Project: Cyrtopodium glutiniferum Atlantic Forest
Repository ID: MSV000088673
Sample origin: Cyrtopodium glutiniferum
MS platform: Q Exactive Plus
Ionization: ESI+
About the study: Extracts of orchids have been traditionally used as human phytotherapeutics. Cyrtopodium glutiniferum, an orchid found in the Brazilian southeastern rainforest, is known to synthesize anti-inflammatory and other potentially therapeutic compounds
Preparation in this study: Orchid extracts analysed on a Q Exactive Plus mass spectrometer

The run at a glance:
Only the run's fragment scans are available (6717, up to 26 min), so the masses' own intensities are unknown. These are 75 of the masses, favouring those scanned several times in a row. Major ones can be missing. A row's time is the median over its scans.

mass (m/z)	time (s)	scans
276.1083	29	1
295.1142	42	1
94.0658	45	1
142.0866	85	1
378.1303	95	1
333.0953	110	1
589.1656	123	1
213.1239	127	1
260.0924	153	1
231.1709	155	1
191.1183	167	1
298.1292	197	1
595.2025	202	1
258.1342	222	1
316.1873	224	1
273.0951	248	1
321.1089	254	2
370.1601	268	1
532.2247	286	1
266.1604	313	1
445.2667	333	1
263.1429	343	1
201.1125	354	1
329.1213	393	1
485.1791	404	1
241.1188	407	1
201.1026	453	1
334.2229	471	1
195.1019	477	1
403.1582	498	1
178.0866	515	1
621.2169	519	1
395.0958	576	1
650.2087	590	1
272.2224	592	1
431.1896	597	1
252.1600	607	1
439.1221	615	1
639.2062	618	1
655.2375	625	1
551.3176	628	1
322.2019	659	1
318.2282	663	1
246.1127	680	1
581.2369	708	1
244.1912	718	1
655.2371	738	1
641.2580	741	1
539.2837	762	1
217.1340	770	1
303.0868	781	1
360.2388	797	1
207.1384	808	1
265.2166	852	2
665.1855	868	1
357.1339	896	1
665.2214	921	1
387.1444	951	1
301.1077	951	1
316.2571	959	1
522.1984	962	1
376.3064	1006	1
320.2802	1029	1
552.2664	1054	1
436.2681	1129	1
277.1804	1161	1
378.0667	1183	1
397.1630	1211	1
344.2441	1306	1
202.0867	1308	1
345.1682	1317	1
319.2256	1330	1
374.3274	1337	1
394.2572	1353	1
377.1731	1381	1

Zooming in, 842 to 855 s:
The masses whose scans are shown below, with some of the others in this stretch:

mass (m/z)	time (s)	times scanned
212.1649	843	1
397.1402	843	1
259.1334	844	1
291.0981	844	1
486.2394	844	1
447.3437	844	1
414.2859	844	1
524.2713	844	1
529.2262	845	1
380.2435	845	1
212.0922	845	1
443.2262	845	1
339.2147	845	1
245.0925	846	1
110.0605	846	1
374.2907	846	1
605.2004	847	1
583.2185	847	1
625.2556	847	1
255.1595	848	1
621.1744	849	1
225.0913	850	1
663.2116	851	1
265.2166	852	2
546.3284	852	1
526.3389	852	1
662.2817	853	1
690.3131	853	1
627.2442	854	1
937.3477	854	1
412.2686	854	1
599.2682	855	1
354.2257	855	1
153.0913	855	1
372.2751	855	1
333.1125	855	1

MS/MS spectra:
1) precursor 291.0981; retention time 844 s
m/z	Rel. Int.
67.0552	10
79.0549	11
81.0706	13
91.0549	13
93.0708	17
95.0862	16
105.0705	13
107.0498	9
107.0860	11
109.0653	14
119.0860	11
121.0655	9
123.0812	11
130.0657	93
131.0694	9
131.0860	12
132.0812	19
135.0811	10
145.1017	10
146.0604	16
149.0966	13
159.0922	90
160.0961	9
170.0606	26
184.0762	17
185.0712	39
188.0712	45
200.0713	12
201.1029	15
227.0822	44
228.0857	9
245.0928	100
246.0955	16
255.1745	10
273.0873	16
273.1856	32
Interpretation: The ion is C14H15N2O5+. Estimated probability 1.00. Class: Carboxylic acids and derivatives.
Peak assignments:
245.0928 = C13H13N2O3+
227.0822 = C13H11N2O2+
201.1029 = C12H13N2O+
200.0713 = C12H10NO2+
188.0712 = C11H10NO2+
185.0712 = C11H9N2O+
184.0762 = C12H10NO+
170.0606 = C11H8NO+
159.0922 = C10H11N2+
149.0966 = C10H13O+
146.0604 = C9H8NO+
145.1017 = C11H13+
135.0811 = C9H11O+
132.0812 = C9H10N+
131.0860 = C10H11+
130.0657 = C9H8N+
123.0812 = C8H11O+
121.0655 = C8H9O+
119.0860 = C9H11+
109.0653 = C7H9O+
107.0860 = C8H11+
107.0498 = C7H7O+
105.0705 = C8H9+
95.0862 = C7H11+
93.0708 = C7H9+
91.0549 = C7H7+
81.0706 = C6H9+
79.0549 = C6H7+
67.0552 = C5H7+

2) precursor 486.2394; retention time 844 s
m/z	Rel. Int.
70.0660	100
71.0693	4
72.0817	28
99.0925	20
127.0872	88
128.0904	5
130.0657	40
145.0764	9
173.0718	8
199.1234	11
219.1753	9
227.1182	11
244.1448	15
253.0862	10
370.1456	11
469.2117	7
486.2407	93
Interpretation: Small ions: 145.0764 C9H9N2+, 130.0657 C9H8N+, 127.0872 C6H11N2O+, 99.0925 C5H11N2+, 70.0660 C4H8N+. Possible markers: 130.0657 (indole methylene), 70.0660 (proline immonium).

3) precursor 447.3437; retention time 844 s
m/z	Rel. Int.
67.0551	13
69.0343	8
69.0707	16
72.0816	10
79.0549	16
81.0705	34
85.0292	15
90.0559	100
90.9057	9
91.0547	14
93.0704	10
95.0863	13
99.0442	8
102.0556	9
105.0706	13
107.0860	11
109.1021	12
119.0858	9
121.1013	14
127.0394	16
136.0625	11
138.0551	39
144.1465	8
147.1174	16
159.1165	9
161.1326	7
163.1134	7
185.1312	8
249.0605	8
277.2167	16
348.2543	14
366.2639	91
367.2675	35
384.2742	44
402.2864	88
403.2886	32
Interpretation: Mass differences fit C2H7N to 402.2864. Small ions: 147.1174 C11H15+, 136.0625 C5H6N5+, 127.0394 C6H7O3+, 119.0858 C9H11+, 109.1021 C8H13+, 107.0860 C8H11+, 105.0706 C8H9+, 102.0556 C4H8NO2+, 99.0442 C5H7O2+, 95.0863 C7H11+, 93.0704 C7H9+, 91.0547 C7H7+, 90.0559 C3H8NO2+, 85.0292 C4H5O2+, 81.0705 C6H9+, 79.0549 C6H7+, 72.0816 C4H10N+, 69.0707 C5H9+, 69.0343 C4H5O+.

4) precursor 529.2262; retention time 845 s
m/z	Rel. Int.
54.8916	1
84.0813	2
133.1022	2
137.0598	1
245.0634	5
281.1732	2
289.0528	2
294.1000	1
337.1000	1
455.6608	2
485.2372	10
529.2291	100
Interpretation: Mass differences fit CO2 to 485.2372. Small ions: 133.1022 C10H13+, 84.0813 C5H10N+. Possible markers: 84.0813 (lysine or pipecolate immonium).

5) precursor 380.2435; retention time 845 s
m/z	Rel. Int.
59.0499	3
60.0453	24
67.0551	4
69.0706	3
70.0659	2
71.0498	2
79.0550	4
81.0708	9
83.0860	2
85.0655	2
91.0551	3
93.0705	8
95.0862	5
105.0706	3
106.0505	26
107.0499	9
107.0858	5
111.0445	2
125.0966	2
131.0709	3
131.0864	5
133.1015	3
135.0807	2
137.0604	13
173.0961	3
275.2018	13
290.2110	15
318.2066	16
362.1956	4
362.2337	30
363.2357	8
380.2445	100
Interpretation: The ion is C21H34NO5+. Estimated probability 0.99.
Peak assignments:
380.2445 = C21H34NO5+ precursor
362.2337 = C21H32NO4+
275.2018 = C18H27O2+
173.0961 = C12H13O+
137.0604 = C8H9O2+
135.0807 = C9H11O+
133.1015 = C10H13+
131.0864 = C10H11+
131.0709 = C6H11O3+
125.0966 = C8H13O+
111.0445 = C6H7O2+
107.0858 = C8H11+
107.0499 = C7H7O+
106.0505 = C3H8NO3+
105.0706 = C8H9+
95.0862 = C7H11+
93.0705 = C7H9+
91.0551 = C7H7+
85.0655 = C5H9O+
83.0860 = C6H11+
81.0708 = C6H9+
79.0550 = C6H7+
71.0498 = C4H7O+
70.0659 = C4H8N+
69.0706 = C5H9+
67.0551 = C5H7+
60.0453 = C2H6NO+
59.0499 = C3H7O+

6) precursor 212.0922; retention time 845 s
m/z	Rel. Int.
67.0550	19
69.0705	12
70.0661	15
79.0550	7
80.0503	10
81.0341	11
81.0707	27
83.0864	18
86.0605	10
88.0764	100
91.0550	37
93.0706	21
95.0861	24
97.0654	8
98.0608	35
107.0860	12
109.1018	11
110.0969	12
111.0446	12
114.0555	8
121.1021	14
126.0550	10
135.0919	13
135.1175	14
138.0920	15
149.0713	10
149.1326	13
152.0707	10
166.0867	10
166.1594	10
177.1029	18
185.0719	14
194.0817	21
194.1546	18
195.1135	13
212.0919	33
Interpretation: The ion is C10H14NO4+. Estimated probability 0.99.
Peak assignments:
212.0919 = C10H14NO4+ precursor
194.0817 = C10H12NO3+
166.0867 = C9H12NO2+
152.0707 = C8H10NO2+
138.0920 = C8H12NO+
126.0550 = C6H8NO2+
121.1021 = C9H13+
114.0555 = C5H8NO2+
111.0446 = C6H7O2+
110.0969 = C7H12N+
109.1018 = C8H13+
107.0860 = C8H11+
98.0608 = C5H8NO+
97.0654 = C6H9O+
95.0861 = C7H11+
93.0706 = C7H9+
91.0550 = C7H7+
88.0764 = C4H10NO+
86.0605 = C4H8NO+
83.0864 = C6H11+
81.0707 = C6H9+
81.0341 = C5H5O+
80.0503 = C5H6N+
79.0550 = C6H7+
70.0661 = C4H8N+
69.0705 = C5H9+
67.0550 = C5H7+

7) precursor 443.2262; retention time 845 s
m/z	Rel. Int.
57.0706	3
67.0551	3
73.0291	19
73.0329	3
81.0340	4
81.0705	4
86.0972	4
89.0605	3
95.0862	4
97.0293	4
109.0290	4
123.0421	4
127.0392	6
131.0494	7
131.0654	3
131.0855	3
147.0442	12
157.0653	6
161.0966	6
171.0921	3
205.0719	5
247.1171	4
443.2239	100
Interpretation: Small ions: 161.0966 C11H13O+, 157.0653 C11H9O+, 131.0494 C9H7O+, 109.0290 C6H5O2+, 97.0293 C5H5O2+, 95.0862 C7H11+, 89.0605 C4H9O2+, 86.0972 C5H12N+, 81.0705 C6H9+, 81.0340 C5H5O+, 73.0291 C3H5O2+, 57.0706 C4H9+. Possible markers: 89.0605 (polyethylene glycol unit), 86.0972 (leucine or isoleucine immonium).

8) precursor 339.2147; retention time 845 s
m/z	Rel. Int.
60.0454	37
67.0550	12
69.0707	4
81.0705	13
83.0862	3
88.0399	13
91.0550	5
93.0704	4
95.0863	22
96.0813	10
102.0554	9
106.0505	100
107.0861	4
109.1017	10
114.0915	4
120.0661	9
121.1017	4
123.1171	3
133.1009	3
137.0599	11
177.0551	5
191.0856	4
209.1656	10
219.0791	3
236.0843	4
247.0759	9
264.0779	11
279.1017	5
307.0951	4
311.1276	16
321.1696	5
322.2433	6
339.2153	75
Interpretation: Small ions: 120.0661 C4H10NO3+, 109.1017 C8H13+, 106.0505 C3H8NO3+, 102.0554 C4H8NO2+, 96.0813 C6H10N+, 95.0863 C7H11+, 91.0550 C7H7+, 88.0399 C3H6NO2+, 81.0705 C6H9+, 67.0550 C5H7+.

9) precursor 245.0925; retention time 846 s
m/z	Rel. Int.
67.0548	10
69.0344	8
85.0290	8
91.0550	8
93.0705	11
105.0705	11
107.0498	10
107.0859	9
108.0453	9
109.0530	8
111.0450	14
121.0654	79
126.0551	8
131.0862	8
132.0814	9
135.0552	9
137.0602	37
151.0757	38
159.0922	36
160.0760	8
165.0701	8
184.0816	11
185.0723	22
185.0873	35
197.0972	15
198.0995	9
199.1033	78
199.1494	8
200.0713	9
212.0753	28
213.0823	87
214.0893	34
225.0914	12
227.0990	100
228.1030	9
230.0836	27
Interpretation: The ion is C13H13N2O3+. A better scan would help confirm this.

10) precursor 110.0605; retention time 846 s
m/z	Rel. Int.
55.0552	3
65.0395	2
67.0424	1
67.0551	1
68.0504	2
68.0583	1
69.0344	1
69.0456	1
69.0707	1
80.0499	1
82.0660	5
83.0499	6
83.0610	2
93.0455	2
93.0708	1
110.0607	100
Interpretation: The ion is C6H8NO+. Estimated probability 0.95.
Peak assignments:
110.0607 = C6H8NO+ precursor
83.0499 = C5H7O+
82.0660 = C5H8N+
80.0499 = C5H6N+
69.0344 = C4H5O+
68.0504 = C4H6N+
67.0551 = C5H7+
65.0395 = C5H5+
55.0552 = C4H7+

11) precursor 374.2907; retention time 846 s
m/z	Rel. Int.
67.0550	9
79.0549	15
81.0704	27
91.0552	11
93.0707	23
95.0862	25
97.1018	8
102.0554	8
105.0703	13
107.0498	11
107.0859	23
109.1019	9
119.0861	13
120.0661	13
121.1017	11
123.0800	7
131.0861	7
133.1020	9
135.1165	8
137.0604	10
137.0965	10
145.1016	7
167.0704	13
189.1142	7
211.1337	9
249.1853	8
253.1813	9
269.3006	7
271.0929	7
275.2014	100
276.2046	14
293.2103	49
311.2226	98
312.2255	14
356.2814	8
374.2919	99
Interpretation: Best ion formula, uncertain: C20H40NO5+. Estimated probability 0.82.
Peak assignments:
374.2919 = C20H40NO5+ precursor
356.2814 = C20H38NO4+
311.2226 = C18H31O4+
275.2014 = C18H27O2+
189.1142 = C9H17O4+
167.0704 = C9H11O3+
145.1016 = C11H13+
137.0965 = C9H13O+
137.0604 = C8H9O2+
133.1020 = C10H13+
131.0861 = C10H11+
121.1017 = C9H13+
120.0661 = C4H10NO3+
119.0861 = C9H11+
109.1019 = C8H13+
107.0859 = C8H11+
107.0498 = C7H7O+
105.0703 = C8H9+
102.0554 = C4H8NO2+
97.1018 = C7H13+
95.0862 = C7H11+
93.0707 = C7H9+
91.0552 = C7H7+
81.0704 = C6H9+
79.0549 = C6H7+
67.0550 = C5H7+

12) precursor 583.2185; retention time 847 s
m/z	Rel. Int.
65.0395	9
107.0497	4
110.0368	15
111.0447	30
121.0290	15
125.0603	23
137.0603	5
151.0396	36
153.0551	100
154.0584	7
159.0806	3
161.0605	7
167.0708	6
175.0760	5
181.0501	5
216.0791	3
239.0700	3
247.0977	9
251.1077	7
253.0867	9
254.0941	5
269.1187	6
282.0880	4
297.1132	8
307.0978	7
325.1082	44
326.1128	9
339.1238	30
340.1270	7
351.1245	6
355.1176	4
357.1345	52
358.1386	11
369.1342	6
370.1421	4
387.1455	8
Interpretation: Best ion formula, uncertain: C31H35O11+. Estimated probability 0.81.
Peak assignments:
387.1455 = C21H23O7+
357.1345 = C20H21O6+
351.1245 = C21H19O5+
339.1238 = C20H19O5+
325.1082 = C19H17O5+
307.0978 = C19H15O4+
297.1132 = C18H17O4+
269.1187 = C17H17O3+
253.0867 = C16H13O3+
251.1077 = C17H15O2+
247.0977 = C14H15O4+
181.0501 = C9H9O4+
175.0760 = C11H11O2+
167.0708 = C9H11O3+
161.0605 = C10H9O2+
153.0551 = C8H9O3+
151.0396 = C8H7O3+
137.0603 = C8H9O2+
125.0603 = C7H9O2+
121.0290 = C7H5O2+
111.0447 = C6H7O2+
110.0368 = C6H6O2+•
107.0497 = C7H7O+
65.0395 = C5H5+

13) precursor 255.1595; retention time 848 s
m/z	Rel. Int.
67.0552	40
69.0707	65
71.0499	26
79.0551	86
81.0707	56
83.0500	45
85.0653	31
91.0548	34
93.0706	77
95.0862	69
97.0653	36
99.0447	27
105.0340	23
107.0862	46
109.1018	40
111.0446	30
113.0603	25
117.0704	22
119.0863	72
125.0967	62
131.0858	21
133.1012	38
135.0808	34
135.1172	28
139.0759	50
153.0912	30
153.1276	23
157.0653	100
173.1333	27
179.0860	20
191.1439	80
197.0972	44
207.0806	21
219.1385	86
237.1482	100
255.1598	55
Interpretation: The ion is C14H23O4+. Estimated probability 0.99.
Peak assignments:
255.1598 = C14H23O4+ precursor
219.1385 = C14H19O2+
191.1439 = C13H19O+
173.1333 = C13H17+
157.0653 = C11H9O+
153.1276 = C10H17O+
153.0912 = C9H13O2+
139.0759 = C8H11O2+
135.1172 = C10H15+
135.0808 = C9H11O+
133.1012 = C10H13+
131.0858 = C10H11+
125.0967 = C8H13O+
119.0863 = C9H11+
117.0704 = C9H9+
113.0603 = C6H9O2+
111.0446 = C6H7O2+
109.1018 = C8H13+
107.0862 = C8H11+
105.0340 = C7H5O+
99.0447 = C5H7O2+
97.0653 = C6H9O+
95.0862 = C7H11+
93.0706 = C7H9+
91.0548 = C7H7+
85.0653 = C5H9O+
83.0500 = C5H7O+
81.0707 = C6H9+
79.0551 = C6H7+
71.0499 = C4H7O+
69.0707 = C5H9+
67.0552 = C5H7+

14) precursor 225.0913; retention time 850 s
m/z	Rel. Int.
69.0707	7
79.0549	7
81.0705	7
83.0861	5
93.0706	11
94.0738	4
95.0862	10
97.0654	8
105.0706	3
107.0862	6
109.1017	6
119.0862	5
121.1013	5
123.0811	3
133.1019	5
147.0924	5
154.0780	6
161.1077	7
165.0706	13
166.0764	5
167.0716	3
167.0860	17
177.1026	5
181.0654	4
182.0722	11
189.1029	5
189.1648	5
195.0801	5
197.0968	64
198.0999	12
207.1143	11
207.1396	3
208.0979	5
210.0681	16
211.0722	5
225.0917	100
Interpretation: The ion is C15H13O2+. Estimated probability 1.00.
Peak assignments:
225.0917 = C15H13O2+ precursor
210.0681 = C14H10O2+•
197.0968 = C14H13O+
181.0654 = C13H9O+
167.0860 = C13H11+
165.0706 = C13H9+
105.0706 = C8H9+
93.0706 = C7H9+
79.0549 = C6H7+

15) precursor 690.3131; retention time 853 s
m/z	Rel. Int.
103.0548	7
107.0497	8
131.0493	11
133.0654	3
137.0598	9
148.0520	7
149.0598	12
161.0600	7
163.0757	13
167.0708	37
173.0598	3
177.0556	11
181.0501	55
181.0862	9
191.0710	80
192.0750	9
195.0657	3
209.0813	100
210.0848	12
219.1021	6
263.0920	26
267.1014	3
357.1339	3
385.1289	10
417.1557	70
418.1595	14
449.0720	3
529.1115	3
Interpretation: Ion C35H48NO13+, likely [M+NH4]+ of C35H44O13; structure open. Estimated probability 0.99.
Peak assignments:
417.1557 = C22H25O8+
263.0920 = C14H15O5+
219.1021 = C13H15O3+
209.0813 = C11H13O4+
191.0710 = C11H11O3+
181.0862 = C10H13O3+
181.0501 = C9H9O4+
177.0556 = C10H9O3+
167.0708 = C9H11O3+
163.0757 = C10H11O2+
161.0600 = C10H9O2+
149.0598 = C9H9O2+
137.0598 = C8H9O2+
131.0493 = C9H7O+
107.0497 = C7H7O+
103.0548 = C8H7+

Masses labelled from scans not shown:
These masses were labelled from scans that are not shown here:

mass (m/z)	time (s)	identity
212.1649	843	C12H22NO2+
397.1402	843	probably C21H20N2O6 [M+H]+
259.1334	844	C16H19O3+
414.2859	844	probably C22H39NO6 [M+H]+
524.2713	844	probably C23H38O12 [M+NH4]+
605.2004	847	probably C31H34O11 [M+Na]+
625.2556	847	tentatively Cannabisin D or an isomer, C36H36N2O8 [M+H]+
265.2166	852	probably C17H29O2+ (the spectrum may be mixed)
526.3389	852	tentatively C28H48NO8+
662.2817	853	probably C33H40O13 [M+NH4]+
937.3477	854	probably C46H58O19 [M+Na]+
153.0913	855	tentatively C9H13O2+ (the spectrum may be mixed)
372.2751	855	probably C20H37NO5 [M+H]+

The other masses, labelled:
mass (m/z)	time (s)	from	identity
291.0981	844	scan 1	C14H15N2O5+
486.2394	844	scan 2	not assigned
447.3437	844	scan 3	not assigned
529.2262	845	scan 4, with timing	probably [M+Na]+ of the molecule that gives 524.2713 (C23H38O12)
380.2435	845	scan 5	C21H34NO5+
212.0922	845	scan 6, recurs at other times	C10H14NO4+ (perhaps background, or a peak's tail)
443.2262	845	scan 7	not assigned
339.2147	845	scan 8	not assigned
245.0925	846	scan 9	probably C13H13N2O3+
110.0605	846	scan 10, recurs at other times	C6H8NO+ (perhaps background, or a peak's tail)
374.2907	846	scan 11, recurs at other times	tentatively C20H40NO5+ (perhaps background, or a peak's tail)
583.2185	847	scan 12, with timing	probably [M+H]+ of the molecule that gives 605.2004 (C31H34O11)
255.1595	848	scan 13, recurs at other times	C14H23O4+ (perhaps background, or a peak's tail)
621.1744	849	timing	probably [M+K]+ of the molecule that gives 605.2004 (C31H34O11)
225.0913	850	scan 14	C15H13O2+
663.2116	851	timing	probably [M+K]+ of the molecule that gives 625.2556 (tentatively Cannabisin D or an isomer)
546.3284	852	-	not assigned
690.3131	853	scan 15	probably C35H44O13 [M+NH4]+
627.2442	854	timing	probably [M+H-H2O]+ of the molecule that gives 662.2817 (C33H40O13)
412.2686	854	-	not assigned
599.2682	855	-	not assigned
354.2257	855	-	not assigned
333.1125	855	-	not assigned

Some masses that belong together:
- At 844 s, 2 masses probably come from one molecule, C23H38O12: 524.2713 [M+NH4]+ and 529.2262 [M+Na]+.
- At 847 s, 3 masses probably come from one molecule, C31H34O11: 605.2004 [M+Na]+, 583.2185 [M+H]+ and 621.1744 [M+K]+.
- At 847 s, 2 masses probably come from one molecule, tentatively Cannabisin D or an isomer (C36H36N2O8): 625.2556 [M+H]+ and 663.2116 [M+K]+.
- At 853 s, 2 masses probably come from one molecule, C33H40O13: 662.2817 [M+NH4]+ and 627.2442 [M+H-H2O]+.